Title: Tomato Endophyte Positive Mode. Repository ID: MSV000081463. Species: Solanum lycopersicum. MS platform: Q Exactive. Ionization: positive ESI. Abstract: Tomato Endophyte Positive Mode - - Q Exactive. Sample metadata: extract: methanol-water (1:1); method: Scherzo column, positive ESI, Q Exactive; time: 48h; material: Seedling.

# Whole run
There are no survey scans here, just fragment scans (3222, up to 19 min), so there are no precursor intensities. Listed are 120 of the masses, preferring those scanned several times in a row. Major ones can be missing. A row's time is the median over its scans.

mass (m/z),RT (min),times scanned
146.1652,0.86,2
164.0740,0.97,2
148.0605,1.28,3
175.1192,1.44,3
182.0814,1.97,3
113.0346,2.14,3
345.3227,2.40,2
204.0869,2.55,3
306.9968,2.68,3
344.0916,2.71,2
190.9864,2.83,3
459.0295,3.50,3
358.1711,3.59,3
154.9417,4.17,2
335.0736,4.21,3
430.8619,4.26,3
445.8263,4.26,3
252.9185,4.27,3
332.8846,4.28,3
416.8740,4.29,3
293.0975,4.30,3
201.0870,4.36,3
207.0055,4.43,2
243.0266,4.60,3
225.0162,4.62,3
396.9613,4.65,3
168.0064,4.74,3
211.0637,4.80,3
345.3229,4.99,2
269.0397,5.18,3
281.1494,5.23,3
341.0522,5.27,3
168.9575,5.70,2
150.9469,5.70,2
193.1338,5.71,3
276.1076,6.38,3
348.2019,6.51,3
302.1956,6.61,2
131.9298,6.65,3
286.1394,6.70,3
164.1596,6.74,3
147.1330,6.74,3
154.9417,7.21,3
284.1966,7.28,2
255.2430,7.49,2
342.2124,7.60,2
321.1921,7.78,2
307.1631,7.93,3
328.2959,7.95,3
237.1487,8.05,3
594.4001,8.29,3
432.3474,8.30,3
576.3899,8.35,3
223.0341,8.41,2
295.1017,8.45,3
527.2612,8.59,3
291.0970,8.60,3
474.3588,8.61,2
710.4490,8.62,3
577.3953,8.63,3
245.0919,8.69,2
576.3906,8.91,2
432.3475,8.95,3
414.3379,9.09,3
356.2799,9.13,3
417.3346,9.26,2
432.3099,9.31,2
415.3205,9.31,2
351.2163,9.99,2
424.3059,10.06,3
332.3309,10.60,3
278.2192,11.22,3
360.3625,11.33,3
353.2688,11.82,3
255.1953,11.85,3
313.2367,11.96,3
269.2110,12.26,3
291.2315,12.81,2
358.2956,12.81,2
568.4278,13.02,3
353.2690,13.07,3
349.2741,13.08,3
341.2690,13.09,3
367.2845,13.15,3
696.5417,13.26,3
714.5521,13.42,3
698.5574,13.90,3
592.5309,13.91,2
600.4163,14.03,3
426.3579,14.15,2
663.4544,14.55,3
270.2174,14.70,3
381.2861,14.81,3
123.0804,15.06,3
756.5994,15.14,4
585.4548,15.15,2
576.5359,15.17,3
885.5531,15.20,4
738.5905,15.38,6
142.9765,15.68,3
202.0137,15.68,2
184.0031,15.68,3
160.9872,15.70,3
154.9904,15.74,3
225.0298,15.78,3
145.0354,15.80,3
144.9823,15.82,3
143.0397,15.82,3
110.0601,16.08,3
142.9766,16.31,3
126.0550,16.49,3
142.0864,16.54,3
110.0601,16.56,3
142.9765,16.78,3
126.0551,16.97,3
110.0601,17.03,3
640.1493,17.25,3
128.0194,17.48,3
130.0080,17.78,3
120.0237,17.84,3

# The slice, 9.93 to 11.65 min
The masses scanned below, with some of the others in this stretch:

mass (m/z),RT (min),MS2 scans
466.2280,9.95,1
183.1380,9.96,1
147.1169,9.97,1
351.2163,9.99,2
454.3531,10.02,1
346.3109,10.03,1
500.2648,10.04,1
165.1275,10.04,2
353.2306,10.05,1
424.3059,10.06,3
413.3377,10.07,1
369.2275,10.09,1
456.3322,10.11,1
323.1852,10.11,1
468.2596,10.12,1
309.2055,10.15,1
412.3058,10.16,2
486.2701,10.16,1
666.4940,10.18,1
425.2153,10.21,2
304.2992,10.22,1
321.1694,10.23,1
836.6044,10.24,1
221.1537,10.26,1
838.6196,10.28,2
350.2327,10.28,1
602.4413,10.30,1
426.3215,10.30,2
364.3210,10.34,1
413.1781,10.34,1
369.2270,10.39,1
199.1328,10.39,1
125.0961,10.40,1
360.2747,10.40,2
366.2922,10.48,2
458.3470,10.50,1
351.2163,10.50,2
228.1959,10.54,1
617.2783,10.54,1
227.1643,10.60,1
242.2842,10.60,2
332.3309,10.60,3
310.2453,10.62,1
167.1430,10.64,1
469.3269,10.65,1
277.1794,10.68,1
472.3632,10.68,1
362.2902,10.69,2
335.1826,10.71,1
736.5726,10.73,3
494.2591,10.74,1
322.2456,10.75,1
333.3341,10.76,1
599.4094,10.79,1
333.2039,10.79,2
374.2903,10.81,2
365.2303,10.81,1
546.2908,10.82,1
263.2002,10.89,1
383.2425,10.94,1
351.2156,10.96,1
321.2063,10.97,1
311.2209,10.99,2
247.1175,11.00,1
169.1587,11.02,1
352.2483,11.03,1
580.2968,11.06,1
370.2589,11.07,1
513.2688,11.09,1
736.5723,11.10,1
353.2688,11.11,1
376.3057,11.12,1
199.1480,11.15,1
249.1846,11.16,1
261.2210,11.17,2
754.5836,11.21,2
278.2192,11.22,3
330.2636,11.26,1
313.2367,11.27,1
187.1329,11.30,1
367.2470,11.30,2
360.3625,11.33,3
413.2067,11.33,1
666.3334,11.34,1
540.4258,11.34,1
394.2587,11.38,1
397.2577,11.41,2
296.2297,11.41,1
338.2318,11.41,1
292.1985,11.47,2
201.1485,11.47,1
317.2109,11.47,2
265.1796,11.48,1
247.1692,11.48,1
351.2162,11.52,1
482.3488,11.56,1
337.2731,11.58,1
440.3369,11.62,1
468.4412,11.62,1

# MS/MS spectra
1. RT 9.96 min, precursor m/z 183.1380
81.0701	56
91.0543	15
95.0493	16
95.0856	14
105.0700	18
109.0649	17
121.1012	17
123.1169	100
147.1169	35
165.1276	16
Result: Level 3: related to the [M+H-H2O]+ ion of 3-hydroxy-4-decenoic acid, CCCCCC=CC(O)CC(=O)O, with +CH2 (+14.0157 Da). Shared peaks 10, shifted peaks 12. Ion formula C11H19O2+. Most simply one more CH2 (methylated form or homolog), position undetermined. Treat the relationship as a lead only.
Peaks:
165.1276: C11H17O+ (H2O lost)
147.1169: C11H15+ (2 H2O lost)
123.1169: C9H15+ (C2H4O2 lost)
121.1012: C9H13+ (C2H6O2 lost)
109.0649: C7H9O+ (C4H10O lost)
105.0700: C8H9+
95.0856: C7H11+ (C4H8O2 lost)
95.0493: C6H7O+ (C5H12O lost)
91.0543: C7H7+
81.0701: C6H9+

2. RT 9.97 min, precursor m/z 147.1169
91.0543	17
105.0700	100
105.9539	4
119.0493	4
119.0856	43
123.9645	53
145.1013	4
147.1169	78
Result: Ion formula C11H15+; adduct and structure open.
Peaks:
147.1169: C11H15+ precursor
119.0856: C9H11+ (C2H4 lost)
105.0700: C8H9+ (C3H6 lost)
91.0543: C7H7+ (C4H8 lost)

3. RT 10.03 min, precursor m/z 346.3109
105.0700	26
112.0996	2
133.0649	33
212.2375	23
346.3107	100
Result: Likely formula C23H40NO ([M]+, ion C23H40NO+).
Peaks:
346.3107: C23H40NO+ precursor
212.2375: C14H30N+
133.0649: C9H9O+
105.0700: C8H9+
Structure candidates for C23H40NO [M]+, most likely first:
CCCCCCCCCCCC[N+](C)(C)Cc1ccc(C(C)=O)cc1 (in silico), p=18%
other, p=82%

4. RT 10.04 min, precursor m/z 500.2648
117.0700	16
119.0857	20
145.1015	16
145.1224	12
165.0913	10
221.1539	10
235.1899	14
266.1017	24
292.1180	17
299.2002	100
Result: Ion formula C28H38NO7+; adduct and structure open.
Peaks:
299.2002: C20H27O2+
292.1180: C15H18NO5+
266.1017: C13H16NO5+
235.1899: C12H27O4+
221.1539: C14H21O2+
165.0913: C10H13O2+
145.1224: C8H17O2+
145.1015: C11H13+
119.0857: C9H11+
117.0700: C9H9+

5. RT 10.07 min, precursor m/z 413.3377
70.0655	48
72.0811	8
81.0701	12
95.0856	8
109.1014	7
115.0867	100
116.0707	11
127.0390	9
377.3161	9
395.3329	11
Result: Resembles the [M+H]+ spectrum of FA 17:1 amide of ornithine (m/z 383.3268); the precursor differs by +CH2O. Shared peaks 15, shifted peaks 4. So [M+H]+ of C23H44N2O4. The scaffold is a hypothesis.
Peaks:
377.3161: C23H41N2O2+ (2 H2O lost)
116.0707: C5H10NO2+
115.0867: C5H11N2O+
109.1014: C8H13+
95.0856: C7H11+
81.0701: C6H9+
70.0655: C4H8N+

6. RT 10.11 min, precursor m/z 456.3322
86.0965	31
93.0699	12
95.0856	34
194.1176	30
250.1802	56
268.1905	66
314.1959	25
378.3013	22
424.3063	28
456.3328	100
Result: Ion formula C25H46NO6+; adduct and structure open.
Peaks:
456.3328: C25H46NO6+ precursor
424.3063: C24H42NO5+ (CH4O lost)
378.3013: C23H40NO3+ (C2H6O3 lost)
314.1959: C16H28NO5+
268.1905: C15H26NO3+
250.1802: C15H24NO2+
194.1176: C11H16NO2+
95.0856: C7H11+
93.0699: C7H9+
86.0965: C5H12N+

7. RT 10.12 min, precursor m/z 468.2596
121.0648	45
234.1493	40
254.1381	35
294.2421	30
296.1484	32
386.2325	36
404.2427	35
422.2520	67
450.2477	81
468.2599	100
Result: Ion formula C24H38NO8+; adduct and structure open.
Peaks:
468.2599: C24H38NO8+ precursor
450.2477: C24H36NO7+ (H2O lost)
422.2520: C23H36NO6+ (CH2O2 lost)
404.2427: C23H34NO5+ (CH2O2 + H2O lost)
386.2325: C23H32NO4+
296.1484: C15H22NO5+
294.2421: C18H32NO2+
254.1381: C13H20NO4+
234.1493: C14H20NO2+
121.0648: C8H9O+

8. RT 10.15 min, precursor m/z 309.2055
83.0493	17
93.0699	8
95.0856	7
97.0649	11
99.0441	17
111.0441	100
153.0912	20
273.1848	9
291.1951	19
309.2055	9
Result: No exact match. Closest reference: FA 18:3;O2 ([M+H-H2O]+ 293.2111), shifted by +15.9949 (+O). 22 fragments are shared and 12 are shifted. Ion formula C18H29O4+. The formula is firmer than the structure.
Peaks:
309.2055: C18H29O4+ precursor
291.1951: C18H27O3+ (H2O lost)
153.0912: C9H13O2+
111.0441: C6H7O2+
99.0441: C5H7O2+
97.0649: C6H9O+
95.0856: C7H11+
93.0699: C7H9+
83.0493: C5H7O+

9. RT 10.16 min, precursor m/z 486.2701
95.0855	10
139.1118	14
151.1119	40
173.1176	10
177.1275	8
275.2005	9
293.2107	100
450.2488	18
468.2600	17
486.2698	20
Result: Ion formula C24H40NO9+; adduct and structure open.
Peaks:
486.2698: C24H40NO9+ precursor
468.2600: C24H38NO8+ (H2O lost)
450.2488: C24H36NO7+ (2 H2O lost)
293.2107: C18H29O3+
275.2005: C18H27O2+
177.1275: C12H17O+
173.1176: C9H17O3+
151.1119: C10H15O+
139.1118: C9H15O+
95.0855: C7H11+

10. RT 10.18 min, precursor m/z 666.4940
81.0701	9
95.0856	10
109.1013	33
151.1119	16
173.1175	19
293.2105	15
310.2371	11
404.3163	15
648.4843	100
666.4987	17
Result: Best ion formula, uncertain: C38H68NO8+.
Peaks:
666.4987: C38H68NO8+ precursor
648.4843: C38H66NO7+ (H2O lost)
404.3163: C25H42NO3+
310.2371: C18H32NO3+
293.2105: C18H29O3+
173.1175: C9H17O3+
151.1119: C10H15O+
109.1013: C8H13+
95.0856: C7H11+
81.0701: C6H9+

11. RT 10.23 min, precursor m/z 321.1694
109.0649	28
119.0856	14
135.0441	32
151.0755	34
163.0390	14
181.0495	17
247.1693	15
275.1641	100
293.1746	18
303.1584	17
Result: Ion formula C18H25O5+; adduct and structure open.
Peaks:
303.1584: C18H23O4+ (H2O lost)
293.1746: C17H25O4+ (CO lost)
275.1641: C17H23O3+ (CH2O2 lost)
247.1693: C16H23O2+ (C2H2O3 lost)
181.0495: C9H9O4+
163.0390: C9H7O3+
151.0755: C9H11O2+
135.0441: C8H7O2+
119.0856: C9H11+
109.0649: C7H9O+

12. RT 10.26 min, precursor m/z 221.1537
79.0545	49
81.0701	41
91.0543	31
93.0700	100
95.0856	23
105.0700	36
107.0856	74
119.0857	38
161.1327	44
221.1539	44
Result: Level 3: related to the [M+H-H2O]+ ion of Walleminone, C=C1CC(O)C(O)C(C)C(=O)CC2C1CC2(C)C, with -CH2 (-14.0157 Da). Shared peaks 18, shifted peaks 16. That gives C14H21O2+. The scaffold is a hypothesis.
Peaks:
221.1539: C14H21O2+ precursor
161.1327: C12H17+ (C2H4O2 lost)
119.0857: C9H11+
107.0856: C8H11+
105.0700: C8H9+
95.0856: C7H11+
93.0700: C7H9+
91.0543: C7H7+
81.0701: C6H9+
79.0545: C6H7+

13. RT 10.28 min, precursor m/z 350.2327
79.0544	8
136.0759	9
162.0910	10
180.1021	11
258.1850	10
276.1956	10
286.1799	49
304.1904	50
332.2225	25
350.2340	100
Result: Ion formula C20H32NO4+; adduct and structure open.
Peaks:
350.2340: C20H32NO4+ precursor
332.2225: C20H30NO3+ (H2O lost)
304.1904: C18H26NO3+ (C2H6O lost)
286.1799: C18H24NO2+
276.1956: C17H26NO2+ (C3H6O2 lost)
258.1850: C17H24NO+ (C3H8O3 lost)
180.1021: C10H14NO2+
162.0910: C10H12NO+
136.0759: C8H10NO+
79.0544: C6H7+

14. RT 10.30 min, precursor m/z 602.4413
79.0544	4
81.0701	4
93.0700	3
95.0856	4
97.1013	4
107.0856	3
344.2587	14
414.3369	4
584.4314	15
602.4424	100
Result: Best ion formula, uncertain: C36H60NO6+.
Peaks:
602.4424: C36H60NO6+ precursor
584.4314: C36H58NO5+ (H2O lost)
414.3369: C27H44NO2+
344.2587: C22H34NO2+
107.0856: C8H11+
97.1013: C7H13+
95.0856: C7H11+
93.0700: C7H9+
81.0701: C6H9+
79.0544: C6H7+

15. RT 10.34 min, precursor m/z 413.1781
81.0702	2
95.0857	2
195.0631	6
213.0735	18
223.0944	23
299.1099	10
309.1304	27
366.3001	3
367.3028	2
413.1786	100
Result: Likely formula C18H30O9 ([M+Na]+, ion C18H30NaO9+). Class: Carboxylic acids and derivatives.
Peaks:
413.1786: C18H30NaO9+ precursor
309.1304: C14H22NaO6+
299.1099: C12H20NaO7+
223.0944: C10H16NaO4+
213.0735: C8H14NaO5+
195.0631: C8H12NaO4+
95.0857: C7H11+
81.0702: C6H9+
Structure candidates for C18H30O9 [M+Na]+, most likely first:
CCOC(=O)CC(C)OC(=O)CC(C)OC(=O)CC(C)OC(=O)CC(C)O (in silico), p=16%
other, p=84%

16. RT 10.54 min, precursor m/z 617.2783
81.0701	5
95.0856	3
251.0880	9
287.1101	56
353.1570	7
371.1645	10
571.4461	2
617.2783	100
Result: Likely formula C27H46O14 ([M+Na]+, ion C27H46NaO14+). Class: Saccharolipids.
Peaks:
617.2783: C27H46NaO14+ precursor
353.1570: C16H26NaO7+
287.1101: C11H20NaO7+
251.0880: C11H16NaO5+
95.0856: C7H11+
81.0701: C6H9+

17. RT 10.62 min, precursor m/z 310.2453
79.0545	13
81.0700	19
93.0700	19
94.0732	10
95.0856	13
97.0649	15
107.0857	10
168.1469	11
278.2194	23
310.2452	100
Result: Ion formula C19H33O3+; adduct and structure open. Class: Fatty Acyls. The selected precursor is its M+1 isotope peak.

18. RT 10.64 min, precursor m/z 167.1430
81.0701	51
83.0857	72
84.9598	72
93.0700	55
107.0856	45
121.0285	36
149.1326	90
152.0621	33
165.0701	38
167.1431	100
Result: Ion formula C11H19O+; adduct and structure open.
Peaks:
167.1431: C11H19O+ precursor
149.1326: C11H17+ (H2O lost)
107.0856: C8H11+ (C3H8O lost)
93.0700: C7H9+ (C4H10O lost)
83.0857: C6H11+ (C5H8O lost)
81.0701: C6H9+ (C5H10O lost)

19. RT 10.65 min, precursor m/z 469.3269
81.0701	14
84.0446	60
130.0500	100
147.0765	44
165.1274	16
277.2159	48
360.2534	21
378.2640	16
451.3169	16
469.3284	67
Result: Likely formula C25H44N2O6 ([M+H]+, ion C25H45N2O6+). Class: Carboxylic acids and derivatives.
Peaks:
469.3284: C25H45N2O6+ precursor
451.3169: C25H43N2O5+ (H2O lost)
378.2640: C22H36NO4+ (C3H9NO2 lost)
360.2534: C22H34NO3+
277.2159: C18H29O2+
165.1274: C11H17O+
147.0765: C5H11N2O3+
130.0500: C5H8NO3+
84.0446: C4H6NO+
81.0701: C6H9+

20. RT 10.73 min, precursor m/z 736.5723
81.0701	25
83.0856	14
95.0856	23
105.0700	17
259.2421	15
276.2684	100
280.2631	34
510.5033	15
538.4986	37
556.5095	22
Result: Likely formula C43H77NO8 ([M+H]+, ion C43H78NO8+).
Peaks:
556.5095: C37H66NO2+
538.4986: C37H64NO+
510.5033: C36H64N+
280.2631: C18H34NO+
276.2684: C19H34N+
259.2421: C19H31+
105.0700: C8H9+
95.0856: C7H11+
83.0856: C6H11+
81.0701: C6H9+

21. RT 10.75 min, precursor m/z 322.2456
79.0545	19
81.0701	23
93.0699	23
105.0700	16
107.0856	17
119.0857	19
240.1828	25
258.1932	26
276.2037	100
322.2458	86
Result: Ion formula C20H33O3+; adduct and structure open. The selected precursor is its M+1 isotope peak.

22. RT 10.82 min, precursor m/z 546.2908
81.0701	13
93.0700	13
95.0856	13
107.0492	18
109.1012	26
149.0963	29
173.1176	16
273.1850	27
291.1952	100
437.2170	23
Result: Likely formula C26H40O11 ([M+NH4]+, ion C26H44NO11+).
Peaks:
437.2170: C23H33O8+
291.1952: C18H27O3+
273.1850: C18H25O2+
173.1176: C9H17O3+
149.0963: C10H13O+
109.1012: C8H13+
107.0492: C7H7O+
95.0856: C7H11+
93.0700: C7H9+
81.0701: C6H9+

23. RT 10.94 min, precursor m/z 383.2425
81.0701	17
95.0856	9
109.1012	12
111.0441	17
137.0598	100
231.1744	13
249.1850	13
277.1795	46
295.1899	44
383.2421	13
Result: Ion formula C21H35O6+; adduct and structure open.
Peaks:
383.2421: C21H35O6+ precursor
295.1899: C17H27O4+ (C4H8O2 lost)
277.1795: C17H25O3+
249.1850: C16H25O2+
231.1744: C16H23O+
137.0598: C8H9O2+
111.0441: C6H7O2+
109.1012: C8H13+
95.0856: C7H11+
81.0701: C6H9+

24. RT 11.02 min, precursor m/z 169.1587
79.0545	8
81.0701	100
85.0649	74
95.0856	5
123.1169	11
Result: Likely formula C11H20O ([M+H]+, ion C11H21O+).
Peaks:
123.1169: C9H15+ (C2H6O lost)
95.0856: C7H11+ (C4H10O lost)
85.0649: C5H9O+ (C6H12 lost)
81.0701: C6H9+ (C5H12O lost)
79.0545: C6H7+

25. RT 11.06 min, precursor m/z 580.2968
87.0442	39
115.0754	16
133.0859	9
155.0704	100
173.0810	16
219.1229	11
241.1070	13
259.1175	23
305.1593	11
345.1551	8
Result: Likely formula C26H42O13 ([M+NH4]+, ion C26H46NO13+). Class: Carboxylic acids and derivatives.
Peaks:
345.1551: C16H25O8+
305.1593: C14H25O7+
259.1175: C12H19O6+
241.1070: C12H17O5+
219.1229: C10H19O5+
173.0810: C8H13O4+
155.0704: C8H11O3+
133.0859: C6H13O3+
115.0754: C6H11O2+
87.0442: C4H7O2+
Structure candidates for C26H42O13 [M+NH4]+, most likely first:
CCOC(=O)CC(C)OC(=O)CC(C)OC(=O)CC(C)OC(=O)CC(C)OC(=O)CC(C)OC(=O)CC(C)O (in silico), p=20%
other, p=80%

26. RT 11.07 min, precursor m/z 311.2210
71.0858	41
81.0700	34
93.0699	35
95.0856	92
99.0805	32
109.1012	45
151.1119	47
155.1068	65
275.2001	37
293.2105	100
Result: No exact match. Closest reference: FA 18:3;O ([M+H]+ 295.2268), shifted by +15.9949 (+O). 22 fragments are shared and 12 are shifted. So [M+H]+ of C18H30O4. The formula is firmer than the structure.
Peaks:
293.2105: C18H29O3+ (H2O lost)
275.2001: C18H27O2+ (2 H2O lost)
151.1119: C10H15O+
109.1012: C8H13+
99.0805: C6H11O+
95.0856: C7H11+
93.0699: C7H9+
81.0700: C6H9+
71.0858: C5H11+

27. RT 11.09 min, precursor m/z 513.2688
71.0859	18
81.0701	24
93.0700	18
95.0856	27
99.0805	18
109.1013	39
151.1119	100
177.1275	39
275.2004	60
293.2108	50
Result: Ion formula C26H41O10+; adduct and structure open. Class: Carboxylic acids and derivatives.
Peaks:
293.2108: C18H29O3+
275.2004: C18H27O2+
177.1275: C12H17O+
151.1119: C10H15O+
109.1013: C8H13+
99.0805: C6H11O+
95.0856: C7H11+
93.0700: C7H9+
81.0701: C6H9+
71.0859: C5H11+

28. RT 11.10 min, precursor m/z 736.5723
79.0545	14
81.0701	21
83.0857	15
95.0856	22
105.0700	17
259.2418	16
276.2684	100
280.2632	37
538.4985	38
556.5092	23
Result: Likely formula C43H77NO8 ([M+H]+, ion C43H78NO8+).
Peaks:
556.5092: C37H66NO2+
538.4985: C37H64NO+
280.2632: C18H34NO+
276.2684: C19H34N+
259.2418: C19H31+
105.0700: C8H9+
95.0856: C7H11+
83.0857: C6H11+
81.0701: C6H9+
79.0545: C6H7+

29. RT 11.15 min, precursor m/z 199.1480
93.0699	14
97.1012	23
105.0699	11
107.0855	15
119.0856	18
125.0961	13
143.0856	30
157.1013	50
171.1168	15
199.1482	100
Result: Ion formula C15H19+; adduct and structure open.
Peaks:
199.1482: C15H19+ precursor
171.1168: C13H15+ (C2H4 lost)
157.1013: C12H13+ (C3H6 lost)
143.0856: C11H11+ (C4H8 lost)
119.0856: C9H11+ (C6H8 lost)
107.0855: C8H11+ (C7H8 lost)
105.0699: C8H9+ (C7H10 lost)
97.1012: C7H13+
93.0699: C7H9+

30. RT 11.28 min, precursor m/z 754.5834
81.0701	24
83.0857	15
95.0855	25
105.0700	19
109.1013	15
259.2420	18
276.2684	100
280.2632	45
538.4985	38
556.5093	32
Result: Likely formula C43H79NO9 ([M+H]+, ion C43H80NO9+).
Peaks:
556.5093: C37H66NO2+
280.2632: C18H34NO+
276.2684: C19H34N+
259.2420: C19H31+
109.1013: C8H13+
105.0700: C8H9+
95.0855: C7H11+
83.0857: C6H11+
81.0701: C6H9+

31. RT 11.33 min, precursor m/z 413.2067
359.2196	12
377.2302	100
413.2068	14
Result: Likely formula C20H35ClO5 ([M+Na]+, ion C20H35ClNaO5+).
Peaks:
413.2068: C20H35ClNaO5+ precursor
377.2302: C20H34NaO5+ (HCl lost)
Structure candidates for C20H35ClO5 [M+Na]+, most likely first:
CCCCC(O)C(O)C=CC1C(O)CC(Cl)C1CCCCCCC(=O)O (in silico), p=13%
CC(O)CCCC(O)C=CC1C(O)CC(Cl)C1CCCCCCC(=O)O, p=5%
other, p=82%

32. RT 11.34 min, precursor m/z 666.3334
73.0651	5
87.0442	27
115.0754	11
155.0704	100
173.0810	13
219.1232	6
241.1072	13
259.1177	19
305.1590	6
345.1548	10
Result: Likely formula C30H48O15 ([M+NH4]+, ion C30H52NO15+). Class: Carboxylic acids and derivatives.
Peaks:
345.1548: C16H25O8+
305.1590: C14H25O7+
259.1177: C12H19O6+
241.1072: C12H17O5+
219.1232: C10H19O5+
173.0810: C8H13O4+
155.0704: C8H11O3+
115.0754: C6H11O2+
87.0442: C4H7O2+
73.0651: C4H9O+
Structure candidates for C30H48O15 [M+NH4]+, most likely first:
CCOC(=O)CC(C)OC(=O)CC(C)OC(=O)CC(C)OC(=O)CC(C)OC(=O)CC(C)OC(=O)CC(C)OC(=O)CC(C)O (in silico), p=14%
other, p=86%

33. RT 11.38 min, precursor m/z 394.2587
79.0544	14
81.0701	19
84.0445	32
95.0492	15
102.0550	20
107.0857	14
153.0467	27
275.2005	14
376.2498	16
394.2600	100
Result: Likely formula C22H35NO5 ([M+H]+, ion C22H36NO5+).
Peaks:
394.2600: C22H36NO5+ precursor
376.2498: C22H34NO4+ (H2O lost)
275.2005: C18H27O2+
107.0857: C8H11+
102.0550: C4H8NO2+
95.0492: C6H7O+
84.0445: C4H6NO+
81.0701: C6H9+
79.0544: C6H7+

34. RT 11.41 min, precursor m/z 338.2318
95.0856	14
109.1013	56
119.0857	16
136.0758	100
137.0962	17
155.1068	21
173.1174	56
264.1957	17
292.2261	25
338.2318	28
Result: Likely formula C19H31NO4 ([M+H]+, ion C19H32NO4+).
Peaks:
338.2318: C19H32NO4+ precursor
292.2261: C18H30NO2+ (CH2O2 lost)
264.1957: C16H26NO2+ (C3H6O2 lost)
173.1174: C9H17O3+
155.1068: C9H15O2+
137.0962: C9H13O+
136.0758: C8H10NO+
119.0857: C9H11+
109.1013: C8H13+
95.0856: C7H11+

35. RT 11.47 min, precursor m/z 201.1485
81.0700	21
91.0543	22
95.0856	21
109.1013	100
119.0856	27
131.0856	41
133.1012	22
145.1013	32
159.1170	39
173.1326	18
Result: Likely formula C11H20O3 ([M+H]+, ion C11H21O3+). Class: Fatty Acyls. A better scan would help confirm this.
Peaks:
133.1012: C10H13+
131.0856: C10H11+
119.0856: C9H11+
109.1013: C8H13+ (C3H8O3 lost)
95.0856: C7H11+
91.0543: C7H7+
81.0700: C6H9+
Structure candidates for C11H20O3 [M+H]+, most likely first:
Ethyl 9-oxononanoate, CCOC(=O)CCCCCCCC=O, p=24%
other, p=76%

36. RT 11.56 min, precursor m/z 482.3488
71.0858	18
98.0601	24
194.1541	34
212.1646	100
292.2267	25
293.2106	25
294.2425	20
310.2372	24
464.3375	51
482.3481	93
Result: C27H48NO6+ fits the precursor's mass; [M+H]+ of C27H47NO6. Structure not assigned.
Peaks:
482.3481: C27H48NO6+ precursor
464.3375: C27H46NO5+ (H2O lost)
310.2372: C18H32NO3+
294.2425: C18H32NO2+
293.2106: C18H29O3+
292.2267: C18H30NO2+
212.1646: C12H22NO2+
194.1541: C12H20NO+
98.0601: C5H8NO+
71.0858: C5H11+

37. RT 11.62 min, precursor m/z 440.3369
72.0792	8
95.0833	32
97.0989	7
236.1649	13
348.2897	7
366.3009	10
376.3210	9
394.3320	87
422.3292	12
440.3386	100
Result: Ion formula C25H46NO5+; adduct and structure open.
Peaks:
440.3386: C25H46NO5+ precursor
394.3320: C24H44NO3+ (CH2O2 lost)
376.3210: C24H42NO2+ (CH2O2 + H2O lost)
366.3009: C22H40NO3+ (C3H6O2 lost)
348.2897: C22H38NO2+ (C3H8O3 lost)
236.1649: C14H22NO2+

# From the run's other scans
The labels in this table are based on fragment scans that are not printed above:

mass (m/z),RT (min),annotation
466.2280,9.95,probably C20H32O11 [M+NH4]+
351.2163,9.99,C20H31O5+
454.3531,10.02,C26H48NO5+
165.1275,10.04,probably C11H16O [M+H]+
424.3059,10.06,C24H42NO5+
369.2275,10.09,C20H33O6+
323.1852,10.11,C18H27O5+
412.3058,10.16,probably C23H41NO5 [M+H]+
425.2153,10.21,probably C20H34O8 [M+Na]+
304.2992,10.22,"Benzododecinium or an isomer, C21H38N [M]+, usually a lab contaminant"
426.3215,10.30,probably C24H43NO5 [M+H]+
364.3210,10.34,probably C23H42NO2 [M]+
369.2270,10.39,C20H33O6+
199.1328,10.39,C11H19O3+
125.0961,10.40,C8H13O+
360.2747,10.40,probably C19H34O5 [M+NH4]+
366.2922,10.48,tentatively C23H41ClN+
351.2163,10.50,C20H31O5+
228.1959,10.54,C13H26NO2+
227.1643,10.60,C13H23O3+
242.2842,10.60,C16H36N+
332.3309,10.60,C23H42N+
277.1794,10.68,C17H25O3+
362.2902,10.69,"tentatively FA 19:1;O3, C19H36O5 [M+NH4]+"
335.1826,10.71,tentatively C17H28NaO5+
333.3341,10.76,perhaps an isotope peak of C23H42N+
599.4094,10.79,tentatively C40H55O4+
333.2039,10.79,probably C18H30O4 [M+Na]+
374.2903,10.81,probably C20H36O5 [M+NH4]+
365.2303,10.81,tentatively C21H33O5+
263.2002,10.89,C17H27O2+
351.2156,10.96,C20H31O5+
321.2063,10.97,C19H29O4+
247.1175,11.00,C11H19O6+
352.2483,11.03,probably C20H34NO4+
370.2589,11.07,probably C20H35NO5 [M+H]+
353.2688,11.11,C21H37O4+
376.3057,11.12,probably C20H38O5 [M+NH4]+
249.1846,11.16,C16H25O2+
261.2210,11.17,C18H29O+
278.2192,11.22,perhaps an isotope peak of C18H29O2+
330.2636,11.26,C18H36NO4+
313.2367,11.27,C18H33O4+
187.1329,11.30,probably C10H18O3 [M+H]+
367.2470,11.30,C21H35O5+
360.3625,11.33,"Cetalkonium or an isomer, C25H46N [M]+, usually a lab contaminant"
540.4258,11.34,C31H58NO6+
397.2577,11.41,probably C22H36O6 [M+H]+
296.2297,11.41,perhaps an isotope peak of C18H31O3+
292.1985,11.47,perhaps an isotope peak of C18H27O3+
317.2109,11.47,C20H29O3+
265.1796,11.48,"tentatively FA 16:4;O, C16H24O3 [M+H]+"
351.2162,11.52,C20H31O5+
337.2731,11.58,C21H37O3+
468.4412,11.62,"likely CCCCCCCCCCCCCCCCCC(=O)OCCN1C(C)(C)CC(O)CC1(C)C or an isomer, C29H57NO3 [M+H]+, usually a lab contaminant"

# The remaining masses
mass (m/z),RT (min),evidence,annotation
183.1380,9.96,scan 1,C11H19O2+
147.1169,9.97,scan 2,C11H15+
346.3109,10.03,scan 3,probably C23H40NO [M]+
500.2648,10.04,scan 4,C28H38NO7+
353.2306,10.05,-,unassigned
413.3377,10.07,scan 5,probably C23H44N2O4 [M+H]+
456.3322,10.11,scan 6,C25H46NO6+
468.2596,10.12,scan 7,C24H38NO8+
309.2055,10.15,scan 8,C18H29O4+
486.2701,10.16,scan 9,C24H40NO9+
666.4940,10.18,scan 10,tentatively C38H68NO8+
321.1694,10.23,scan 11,C18H25O5+
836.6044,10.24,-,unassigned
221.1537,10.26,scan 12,C14H21O2+
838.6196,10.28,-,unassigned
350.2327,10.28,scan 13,C20H32NO4+
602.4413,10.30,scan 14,tentatively C36H60NO6+
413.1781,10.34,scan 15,probably C18H30O9 [M+Na]+
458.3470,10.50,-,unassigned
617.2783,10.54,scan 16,probably C27H46O14 [M+Na]+
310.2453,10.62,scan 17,perhaps an isotope peak of C19H33O3+
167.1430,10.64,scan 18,C11H19O+
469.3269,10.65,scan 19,probably C25H44N2O6 [M+H]+
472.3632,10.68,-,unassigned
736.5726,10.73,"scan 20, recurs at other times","probably C43H77NO8 [M+H]+ (perhaps background, or a peak's tail)"
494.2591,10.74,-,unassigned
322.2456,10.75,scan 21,perhaps an isotope peak of C20H33O3+
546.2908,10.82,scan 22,probably C26H40O11 [M+NH4]+
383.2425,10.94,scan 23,C21H35O6+
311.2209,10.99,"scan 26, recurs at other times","probably C18H30O4 [M+H]+ (perhaps background, or a peak's tail)"
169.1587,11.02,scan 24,probably C11H20O [M+H]+
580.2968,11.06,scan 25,probably C26H42O13 [M+NH4]+
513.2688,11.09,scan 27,C26H41O10+
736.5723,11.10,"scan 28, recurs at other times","probably C43H77NO8 [M+H]+ (perhaps background, or a peak's tail)"
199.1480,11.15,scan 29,C15H19+
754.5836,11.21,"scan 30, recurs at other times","probably C43H79NO9 [M+H]+ (perhaps background, or a peak's tail)"
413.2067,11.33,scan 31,probably C20H35ClO5 [M+Na]+
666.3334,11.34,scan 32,probably C30H48O15 [M+NH4]+
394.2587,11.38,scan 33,probably C22H35NO5 [M+H]+
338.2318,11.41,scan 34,probably C19H31NO4 [M+H]+
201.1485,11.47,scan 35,probably C11H20O3 [M+H]+
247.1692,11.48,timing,probably [M+H-H2O]+ of the molecule that gives 265.1796 (tentatively FA 16:4;O)
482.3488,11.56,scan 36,probably C27H47NO6 [M+H]+
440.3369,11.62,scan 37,C25H46NO5+

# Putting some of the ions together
- At 11.48 min, 2 masses probably come from one molecule, tentatively FA 16:4;O (C16H24O3): 265.1796 [M+H]+ and 247.1692 [M+H-H2O]+.